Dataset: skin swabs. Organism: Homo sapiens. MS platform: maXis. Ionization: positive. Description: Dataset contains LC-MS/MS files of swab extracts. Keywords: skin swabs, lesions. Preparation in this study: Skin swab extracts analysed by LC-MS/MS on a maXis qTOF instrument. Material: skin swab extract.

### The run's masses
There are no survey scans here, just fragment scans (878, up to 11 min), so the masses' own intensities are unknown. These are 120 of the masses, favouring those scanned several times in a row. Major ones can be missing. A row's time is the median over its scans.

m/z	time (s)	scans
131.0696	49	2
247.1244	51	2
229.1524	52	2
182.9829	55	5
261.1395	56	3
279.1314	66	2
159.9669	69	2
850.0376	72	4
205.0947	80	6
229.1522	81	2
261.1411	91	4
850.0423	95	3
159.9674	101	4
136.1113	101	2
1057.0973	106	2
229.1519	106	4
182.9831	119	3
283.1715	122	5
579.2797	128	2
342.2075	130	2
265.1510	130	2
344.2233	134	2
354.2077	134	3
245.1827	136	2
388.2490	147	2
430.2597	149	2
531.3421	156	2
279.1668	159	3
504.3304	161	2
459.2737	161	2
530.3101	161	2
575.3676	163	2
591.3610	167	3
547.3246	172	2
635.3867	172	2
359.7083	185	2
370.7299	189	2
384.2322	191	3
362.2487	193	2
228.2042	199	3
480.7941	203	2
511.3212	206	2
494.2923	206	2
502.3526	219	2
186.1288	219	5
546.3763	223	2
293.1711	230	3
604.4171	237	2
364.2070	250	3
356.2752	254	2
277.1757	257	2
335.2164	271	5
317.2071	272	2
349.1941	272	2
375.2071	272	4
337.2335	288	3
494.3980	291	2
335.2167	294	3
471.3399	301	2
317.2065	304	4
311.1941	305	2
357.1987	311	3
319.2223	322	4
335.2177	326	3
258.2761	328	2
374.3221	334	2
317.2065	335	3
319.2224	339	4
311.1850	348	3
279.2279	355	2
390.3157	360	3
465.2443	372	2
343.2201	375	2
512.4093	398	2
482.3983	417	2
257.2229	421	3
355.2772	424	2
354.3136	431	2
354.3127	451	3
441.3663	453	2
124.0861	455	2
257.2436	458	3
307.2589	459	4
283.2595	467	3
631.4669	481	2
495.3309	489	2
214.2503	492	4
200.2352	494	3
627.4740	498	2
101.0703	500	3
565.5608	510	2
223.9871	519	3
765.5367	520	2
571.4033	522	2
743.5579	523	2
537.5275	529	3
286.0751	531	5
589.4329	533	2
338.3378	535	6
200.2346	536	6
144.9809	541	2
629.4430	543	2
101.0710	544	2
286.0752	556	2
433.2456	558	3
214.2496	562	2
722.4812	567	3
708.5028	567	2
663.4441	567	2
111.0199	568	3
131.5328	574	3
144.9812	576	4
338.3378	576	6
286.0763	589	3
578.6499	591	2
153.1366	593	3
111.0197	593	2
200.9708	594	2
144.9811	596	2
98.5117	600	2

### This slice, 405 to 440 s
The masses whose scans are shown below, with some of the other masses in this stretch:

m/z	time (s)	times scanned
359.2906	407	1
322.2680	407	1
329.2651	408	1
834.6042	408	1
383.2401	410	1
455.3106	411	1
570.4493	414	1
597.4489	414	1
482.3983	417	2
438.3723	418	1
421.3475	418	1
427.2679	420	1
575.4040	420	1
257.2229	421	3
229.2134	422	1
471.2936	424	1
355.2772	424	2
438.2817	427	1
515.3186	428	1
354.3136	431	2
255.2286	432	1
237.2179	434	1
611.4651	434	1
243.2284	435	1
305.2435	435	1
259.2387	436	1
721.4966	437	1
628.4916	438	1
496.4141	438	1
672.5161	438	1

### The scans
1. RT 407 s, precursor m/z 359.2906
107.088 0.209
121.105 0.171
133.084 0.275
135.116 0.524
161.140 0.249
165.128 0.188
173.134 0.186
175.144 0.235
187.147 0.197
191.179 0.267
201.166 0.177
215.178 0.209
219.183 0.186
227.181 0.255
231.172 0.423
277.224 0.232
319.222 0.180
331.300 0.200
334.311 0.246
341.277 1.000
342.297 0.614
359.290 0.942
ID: Composition C24H39O2+; not identified further. A better scan would help confirm this.

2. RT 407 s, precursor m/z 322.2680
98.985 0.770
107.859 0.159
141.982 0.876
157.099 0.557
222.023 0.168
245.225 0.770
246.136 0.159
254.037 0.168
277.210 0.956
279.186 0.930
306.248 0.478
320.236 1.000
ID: Tentative composition C18H37NNaO2+. This ion alone may not settle the call.

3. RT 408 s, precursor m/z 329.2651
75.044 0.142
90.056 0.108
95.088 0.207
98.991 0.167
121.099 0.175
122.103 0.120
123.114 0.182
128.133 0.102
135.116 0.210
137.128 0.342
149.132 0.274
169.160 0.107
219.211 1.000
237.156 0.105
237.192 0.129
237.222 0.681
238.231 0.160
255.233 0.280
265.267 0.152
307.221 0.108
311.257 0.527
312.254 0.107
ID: A weak lead: MG 16:1, C19H36O4, [M+H]+. (p = 0.66).
Peak formulas, by exact mass:
75.044 C3H7O2+
135.116 C10H15+
149.132 C11H17+
169.160 C11H21O+
219.211 C16H27+
237.222 C16H29O+ (C3H8O3 lost)
255.233 C16H31O2+ (C3H6O2 lost)
311.257 C19H35O3+ (H2O lost)

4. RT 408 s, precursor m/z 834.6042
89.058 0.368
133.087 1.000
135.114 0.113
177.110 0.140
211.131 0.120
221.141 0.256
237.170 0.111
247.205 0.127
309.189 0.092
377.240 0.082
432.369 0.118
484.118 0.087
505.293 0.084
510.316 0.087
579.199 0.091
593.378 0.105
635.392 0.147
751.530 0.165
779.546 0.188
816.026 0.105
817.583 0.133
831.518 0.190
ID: Mass differences fit NH3 to 817.583. Small ions: 89.058 C4H9O2+. Often a marker: 89.058 (polyethylene glycol unit); isomers are possible.

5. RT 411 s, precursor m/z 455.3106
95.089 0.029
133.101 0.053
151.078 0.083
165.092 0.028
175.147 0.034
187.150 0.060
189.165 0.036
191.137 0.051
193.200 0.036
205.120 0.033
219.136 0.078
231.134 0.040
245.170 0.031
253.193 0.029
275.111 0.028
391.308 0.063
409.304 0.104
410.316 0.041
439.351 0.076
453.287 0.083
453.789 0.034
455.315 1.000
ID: Tentative composition C29H43O4+. A better scan would help confirm this.

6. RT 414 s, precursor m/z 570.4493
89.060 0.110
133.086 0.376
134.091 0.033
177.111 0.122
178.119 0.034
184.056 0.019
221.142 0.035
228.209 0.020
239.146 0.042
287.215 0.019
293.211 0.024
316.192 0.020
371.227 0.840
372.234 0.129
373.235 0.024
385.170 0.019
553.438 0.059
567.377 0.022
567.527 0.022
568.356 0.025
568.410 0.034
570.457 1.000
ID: Tentative composition C36H60NO4+. A better scan would help confirm this.

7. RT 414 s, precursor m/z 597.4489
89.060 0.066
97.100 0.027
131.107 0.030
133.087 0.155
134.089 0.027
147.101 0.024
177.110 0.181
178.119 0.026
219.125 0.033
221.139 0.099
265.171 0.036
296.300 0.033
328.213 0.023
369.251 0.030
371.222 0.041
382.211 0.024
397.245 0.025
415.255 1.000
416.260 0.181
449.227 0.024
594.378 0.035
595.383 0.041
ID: Ion C31H65O10+, likely [M+H]+ of C31H64O10; structure open. (p = 0.78).
Chance of each structure for C31H64O10 [M+H]+:
CCCCCCCC(CCCCC)OCCOCCOCCOCCOCCOCCOCCOCCOCCO (0.07)
CCCCCCCCCCCC(C)OCCOCCOCCOCCOCCOCCOCCOCCOCCO (in silico) (0.06)
CCCCCCCCCCCCCOCCOCCOCCOCCOCCOCCOCCOCCOCCO (0.05)
none of these (0.82)
Peak formulas, by exact mass:
89.060 C4H9O2+
133.087 C6H13O3+
221.139 C10H21O5+
415.255 C18H39O10+

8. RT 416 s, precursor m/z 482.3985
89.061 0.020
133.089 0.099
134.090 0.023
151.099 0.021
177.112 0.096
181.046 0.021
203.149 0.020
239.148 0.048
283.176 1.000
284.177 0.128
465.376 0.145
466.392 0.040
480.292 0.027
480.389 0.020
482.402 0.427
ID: Ion C25H56NO7+, likely [M+NH4]+ of C25H52O7; structure open. A better scan would help confirm this. (p = 0.81).
Chance of each structure for C25H52O7 [M+NH4]+:
CCCCCCCCCCCCCOCCOCCOCCOCCOCCOCCO (0.18)
CCCCCCCCCCCC(C)OCCOCCOCCOCCOCCOCCO (in silico) (0.08)
none of these (0.74)
Peak formulas, by exact mass:
239.148 C10H23O6+
283.176 C12H27O7+
465.376 C25H53O7+ (NH3 lost)
482.402 precursor

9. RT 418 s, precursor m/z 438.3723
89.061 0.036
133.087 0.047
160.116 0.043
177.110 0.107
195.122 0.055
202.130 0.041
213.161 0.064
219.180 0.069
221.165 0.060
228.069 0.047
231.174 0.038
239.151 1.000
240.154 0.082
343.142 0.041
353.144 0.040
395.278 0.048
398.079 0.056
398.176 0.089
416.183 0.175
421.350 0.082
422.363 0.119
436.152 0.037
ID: Tentative composition C30H48NO+. Some main peaks are unassigned, so the spectrum may be mixed.

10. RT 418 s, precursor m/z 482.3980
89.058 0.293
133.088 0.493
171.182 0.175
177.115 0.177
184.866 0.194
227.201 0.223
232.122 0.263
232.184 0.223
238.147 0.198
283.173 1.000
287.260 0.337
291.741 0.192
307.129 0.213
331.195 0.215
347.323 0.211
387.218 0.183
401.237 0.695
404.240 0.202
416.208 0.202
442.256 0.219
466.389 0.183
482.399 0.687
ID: Small ions: 89.058 C4H9O2+. Often a marker: 89.058 (polyethylene glycol unit); isomers are possible.

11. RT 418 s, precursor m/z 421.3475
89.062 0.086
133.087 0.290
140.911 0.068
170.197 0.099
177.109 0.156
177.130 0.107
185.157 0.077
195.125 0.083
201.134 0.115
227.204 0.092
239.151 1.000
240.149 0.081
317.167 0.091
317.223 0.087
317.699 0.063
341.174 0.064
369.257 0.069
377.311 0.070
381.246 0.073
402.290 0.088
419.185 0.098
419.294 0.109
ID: Ion C23H49O6+, likely [M+H]+ of C23H48O6; structure open. A better scan would help confirm this. (p = 0.87).
Chance of each structure for C23H48O6 [M+H]+:
CCCCCCCCCCCC(C)OCCOCCOCCOCCOCCO (in silico) (0.08)
2-[2-[2-[2-(2-tridecoxyethoxy)ethoxy]ethoxy]ethoxy]ethanol, CCCCCCCCCCCCCOCCOCCOCCOCCOCCO (0.07)
CCCCCCCCCC(CCC)OCCOCCOCCOCCOCCO (0.06)
none of these (0.79)
Peak formulas, by exact mass:
239.151 C10H23O6+

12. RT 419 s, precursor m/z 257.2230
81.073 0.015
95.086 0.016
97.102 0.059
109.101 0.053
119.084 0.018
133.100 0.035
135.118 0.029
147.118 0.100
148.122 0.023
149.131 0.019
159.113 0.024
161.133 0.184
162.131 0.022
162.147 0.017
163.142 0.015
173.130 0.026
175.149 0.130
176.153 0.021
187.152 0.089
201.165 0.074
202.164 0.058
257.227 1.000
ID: Tentative composition C19H29+. (p = 0.77).
Peak formulas, by exact mass:
95.086 C7H11+
97.102 C7H13+
109.101 C8H13+
119.084 C9H11+
133.100 C10H13+
135.118 C10H15+
147.118 C11H15+
149.131 C11H17+
161.133 C12H17+ (C7H12 lost)
173.130 C13H17+ (C6H12 lost)
175.149 C13H19+ (C6H10 lost)
201.165 C15H21+ (C4H8 lost)
257.227 precursor

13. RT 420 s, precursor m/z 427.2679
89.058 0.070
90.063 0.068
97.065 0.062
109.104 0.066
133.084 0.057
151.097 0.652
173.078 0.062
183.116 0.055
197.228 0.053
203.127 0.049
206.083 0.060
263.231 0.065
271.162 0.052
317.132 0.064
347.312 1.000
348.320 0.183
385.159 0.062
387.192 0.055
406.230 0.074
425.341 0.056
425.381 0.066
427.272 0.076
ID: [M+H]+ of C20H42O7S; a weak lead is 2-[2-(2-tetradecoxyethoxy)ethoxy]ethyl hydrogen sulfate, CCCCCCCCCCCCCCOCCOCCOCCOS(=O)(=O)O or something close to it. A better scan would help confirm this. (p = 0.58).
Peak formulas, by exact mass:
89.058 C4H9O2+
97.065 C6H9O+
151.097 C6H15O4+
183.116 C14H15+
197.228 C14H29+
203.127 C10H19O4+
347.312 C20H43O4+ (SO3 lost)
427.272 precursor

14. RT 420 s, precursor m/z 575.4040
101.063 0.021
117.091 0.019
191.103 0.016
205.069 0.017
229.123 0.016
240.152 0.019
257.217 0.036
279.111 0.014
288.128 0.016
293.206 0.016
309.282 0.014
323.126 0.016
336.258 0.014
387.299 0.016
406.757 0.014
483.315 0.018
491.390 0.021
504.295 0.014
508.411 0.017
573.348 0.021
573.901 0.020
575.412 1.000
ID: Tentative composition C36H56NaO4+. This ion alone may not settle the call.

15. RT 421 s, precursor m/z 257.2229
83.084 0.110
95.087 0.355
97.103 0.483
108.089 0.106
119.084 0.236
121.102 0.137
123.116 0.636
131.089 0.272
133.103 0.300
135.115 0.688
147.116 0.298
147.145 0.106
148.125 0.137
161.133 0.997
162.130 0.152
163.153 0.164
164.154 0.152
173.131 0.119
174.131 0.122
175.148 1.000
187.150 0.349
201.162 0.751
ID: Tentative composition C19H29+. (p = 0.77).
Peak formulas, by exact mass:
83.084 C6H11+
95.087 C7H11+
119.084 C9H11+
121.102 C9H13+
123.116 C9H15+
135.115 C10H15+
147.116 C11H15+
161.133 C12H17+ (C7H12 lost)
173.131 C13H17+ (C6H12 lost)
175.148 C13H19+ (C6H10 lost)
201.162 C15H21+ (C4H8 lost)

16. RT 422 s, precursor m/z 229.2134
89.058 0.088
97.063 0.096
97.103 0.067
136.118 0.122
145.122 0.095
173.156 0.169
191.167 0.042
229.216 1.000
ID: Tentative composition C14H29O2+. A better scan would help confirm this.

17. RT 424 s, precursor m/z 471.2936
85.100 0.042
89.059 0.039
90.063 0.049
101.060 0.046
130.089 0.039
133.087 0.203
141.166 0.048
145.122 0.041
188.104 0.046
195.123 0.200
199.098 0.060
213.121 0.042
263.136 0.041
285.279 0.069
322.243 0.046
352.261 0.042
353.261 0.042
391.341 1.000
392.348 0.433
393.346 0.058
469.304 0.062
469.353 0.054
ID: [M+H]+ of C22H46O8S; a weak lead is CCCCCCCCCCCCCCOCCOCCOCCOCCOS(=O)(=O)O or something close to it. A better scan would help confirm this. (p = 0.59).
Peak formulas, by exact mass:
85.100 C6H13+
101.060 C5H9O2+
133.087 C6H13O3+
145.122 C8H17O2+
195.123 C8H19O5+
199.098 C10H15O4+
285.279 C18H37O2+
391.341 C22H47O5+ (SO3 lost)

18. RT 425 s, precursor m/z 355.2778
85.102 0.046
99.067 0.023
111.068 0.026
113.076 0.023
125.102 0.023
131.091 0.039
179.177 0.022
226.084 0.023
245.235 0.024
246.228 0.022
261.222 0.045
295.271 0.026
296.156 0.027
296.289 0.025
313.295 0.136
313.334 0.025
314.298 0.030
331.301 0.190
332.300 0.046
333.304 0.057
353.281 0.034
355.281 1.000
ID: Tentative composition C19H40NaO4+. This ion alone may not settle the call.

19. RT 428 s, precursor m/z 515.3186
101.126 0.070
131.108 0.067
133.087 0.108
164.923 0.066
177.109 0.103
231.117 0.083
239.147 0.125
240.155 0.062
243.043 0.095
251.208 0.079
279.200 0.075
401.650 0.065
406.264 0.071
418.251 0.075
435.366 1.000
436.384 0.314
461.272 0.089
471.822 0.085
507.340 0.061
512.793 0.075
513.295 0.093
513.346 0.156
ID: [M+H]+ of C24H50O9S; a weak lead is CCCCCCCCCCCCCCOCCOCCOCCOCCOCCOS(=O)(=O)O or something close to it. A better scan would help confirm this. (p = 0.51).
Peak formulas, by exact mass:
131.108 C7H15O2+
133.087 C6H13O3+
279.200 C14H31O3S+
435.366 C24H51O6+ (SO3 lost)

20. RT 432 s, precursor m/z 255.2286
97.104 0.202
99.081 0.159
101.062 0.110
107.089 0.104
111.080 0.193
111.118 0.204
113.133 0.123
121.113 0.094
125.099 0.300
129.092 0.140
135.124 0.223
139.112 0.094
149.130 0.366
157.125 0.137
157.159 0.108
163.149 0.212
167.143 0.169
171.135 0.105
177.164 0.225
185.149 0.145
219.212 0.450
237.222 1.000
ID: Composition C16H31O2+; not identified further. A better scan would help confirm this. (p = 0.93).
Peak formulas, by exact mass:
99.081 C6H11O+
111.080 C7H11O+
111.118 C8H15+
113.133 C8H17+
129.092 C7H13O2+
139.112 C9H15O+
157.159 C10H21O+ (C6H10O lost)
167.143 C11H19O+ (C5H12O lost)
177.164 C13H21+
219.212 C16H27+ (2 H2O lost)
237.222 C16H29O+ (H2O lost)

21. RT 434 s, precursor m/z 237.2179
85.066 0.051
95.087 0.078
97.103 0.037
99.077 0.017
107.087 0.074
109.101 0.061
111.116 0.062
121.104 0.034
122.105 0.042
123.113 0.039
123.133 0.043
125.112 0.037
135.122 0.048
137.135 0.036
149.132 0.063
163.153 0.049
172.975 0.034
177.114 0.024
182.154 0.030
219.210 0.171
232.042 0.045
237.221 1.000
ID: Formula candidates: C14H30NaO+, score 0.15.

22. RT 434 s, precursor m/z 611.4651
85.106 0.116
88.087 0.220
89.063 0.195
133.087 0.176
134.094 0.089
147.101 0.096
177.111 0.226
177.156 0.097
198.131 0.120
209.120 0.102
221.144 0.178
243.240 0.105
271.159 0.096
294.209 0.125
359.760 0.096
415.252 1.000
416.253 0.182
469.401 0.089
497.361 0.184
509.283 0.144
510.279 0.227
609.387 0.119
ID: Tentative composition C32H67O10+. This ion alone may not settle the call.

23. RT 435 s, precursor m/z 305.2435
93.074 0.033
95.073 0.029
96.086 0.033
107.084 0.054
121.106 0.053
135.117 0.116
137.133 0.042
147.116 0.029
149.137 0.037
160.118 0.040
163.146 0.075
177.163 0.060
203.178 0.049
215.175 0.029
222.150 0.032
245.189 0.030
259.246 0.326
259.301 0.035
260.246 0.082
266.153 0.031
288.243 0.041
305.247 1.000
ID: Composition C20H33O2+; not identified further. A better scan would help confirm this.

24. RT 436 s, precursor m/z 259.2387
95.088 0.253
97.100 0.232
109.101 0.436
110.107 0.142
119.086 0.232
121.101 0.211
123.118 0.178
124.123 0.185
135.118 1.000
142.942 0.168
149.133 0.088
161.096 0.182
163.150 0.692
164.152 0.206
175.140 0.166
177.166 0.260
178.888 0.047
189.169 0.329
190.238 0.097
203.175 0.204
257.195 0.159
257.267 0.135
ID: Composition C19H31+; not identified further. A better scan would help confirm this. (p = 0.96).
Chance of each structure:
5alpha-Androstan-3beta-ol, CC12CCCC1C1CCC3CC(O)CCC3(C)C1CC2 as [M+H-H2O]+ (0.08)
CCCC=CC=C(C)C=CC1=C(C)CCCC1(C)C as [M+H]+ (0.05)
none of these (0.87)
Peak formulas, by exact mass:
97.100 C7H13+
109.101 C8H13+
119.086 C9H11+
121.101 C9H13+
123.118 C9H15+
135.118 C10H15+
149.133 C11H17+
163.150 C12H19+ (C7H12 lost)

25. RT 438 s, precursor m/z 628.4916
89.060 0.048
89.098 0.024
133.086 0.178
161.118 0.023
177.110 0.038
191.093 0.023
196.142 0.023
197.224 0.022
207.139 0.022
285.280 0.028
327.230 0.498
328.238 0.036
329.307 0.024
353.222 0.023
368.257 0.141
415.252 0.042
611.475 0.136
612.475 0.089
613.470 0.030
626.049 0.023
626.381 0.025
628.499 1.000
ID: [M+NH4]+ of C32H66O10; a weak lead is CCCCCCCCCCCCCCOCCOCCOCCOCCOCCOCCOCCOCCOCCO or something close to it. A better scan would help confirm this. (p = 0.50).
Peak formulas, by exact mass:
89.060 C4H9O2+
89.098 C5H13O+
133.086 C6H13O3+
161.118 C8H17O3+
177.110 C8H17O4+
191.093 C8H15O5+
207.139 C13H19O2+
285.280 C18H37O2+
327.230 C22H31O2+
329.307 C20H41O3+
415.252 C18H39O10+
611.475 C32H67O10+ (NH3 lost)
628.499 precursor

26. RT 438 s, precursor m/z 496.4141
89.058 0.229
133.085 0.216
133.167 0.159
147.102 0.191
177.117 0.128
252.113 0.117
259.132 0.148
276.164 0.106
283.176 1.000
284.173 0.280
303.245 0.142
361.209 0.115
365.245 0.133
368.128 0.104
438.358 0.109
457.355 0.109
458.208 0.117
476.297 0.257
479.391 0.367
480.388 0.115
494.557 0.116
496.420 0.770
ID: Composition C26H58NO7+; not identified further. A better scan would help confirm this. (p = 0.92).
Peak formulas, by exact mass:
147.102 C7H15O3+
283.176 C12H27O7+
284.173 C11H26NO7+
479.391 C26H55O7+ (NH3 lost)
480.388 C25H54NO7+ (CH4 lost)
496.420 precursor

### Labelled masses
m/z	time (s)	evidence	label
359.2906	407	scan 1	probably C24H39O2+
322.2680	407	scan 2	tentatively C18H37NNaO2+
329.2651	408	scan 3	tentatively MG 16:1, C19H36O4 [M+H]+
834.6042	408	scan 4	not assigned
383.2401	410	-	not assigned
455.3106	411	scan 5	tentatively C29H43O4+
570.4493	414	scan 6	tentatively C36H60NO4+
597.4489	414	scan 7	probably C31H64O10 [M+H]+
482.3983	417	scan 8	probably C25H52O7 [M+NH4]+
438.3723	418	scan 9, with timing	tentatively C30H48NO+ (the spectrum may be mixed), though it may just be [M+NH4]+ of the molecule that gives 421.3475 (C23H48O6)
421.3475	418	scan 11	probably C23H48O6 [M+H]+
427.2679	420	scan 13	tentatively 2-[2-(2-tetradecoxyethoxy)ethoxy]ethyl hydrogen sulfate or an isomer, C20H42O7S [M+H]+, usually a lab contaminant
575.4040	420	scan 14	tentatively C36H56NaO4+
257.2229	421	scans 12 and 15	tentatively C19H29+
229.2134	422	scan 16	tentatively C14H29O2+
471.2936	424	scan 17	tentatively CCCCCCCCCCCCCCOCCOCCOCCOCCOS(=O)(=O)O or an isomer, C22H46O8S [M+H]+, usually a lab contaminant
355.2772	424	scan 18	tentatively C19H40NaO4+
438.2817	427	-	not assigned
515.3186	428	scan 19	tentatively CCCCCCCCCCCCCCOCCOCCOCCOCCOCCOS(=O)(=O)O or an isomer, C24H50O9S [M+H]+, usually a lab contaminant
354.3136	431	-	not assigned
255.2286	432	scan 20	probably C16H31O2+
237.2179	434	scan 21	not assigned
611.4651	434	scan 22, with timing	probably [M+H]+ of the molecule that gives 628.4916 (tentatively CCCCCCCCCCCCCCOCCOCCOCCOCCOCCOCCOCCOCCOCCO or an isomer), usually a lab contaminant
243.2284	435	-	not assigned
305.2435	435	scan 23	probably C20H33O2+
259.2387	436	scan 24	probably C19H31+
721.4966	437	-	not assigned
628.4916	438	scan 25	tentatively CCCCCCCCCCCCCCOCCOCCOCCOCCOCCOCCOCCOCCOCCO or an isomer, C32H66O10 [M+NH4]+, usually a lab contaminant
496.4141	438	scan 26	probably C26H58NO7+
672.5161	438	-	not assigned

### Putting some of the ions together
- At 438 s, 2 masses probably come from one molecule, tentatively CCCCCCCCCCCCCCOCCOCCOCCOCCOCCOCCOCCOCCOCCO or an isomer (C32H66O10), usually a lab contaminant: 628.4916 [M+NH4]+ and 611.4651 [M+H]+.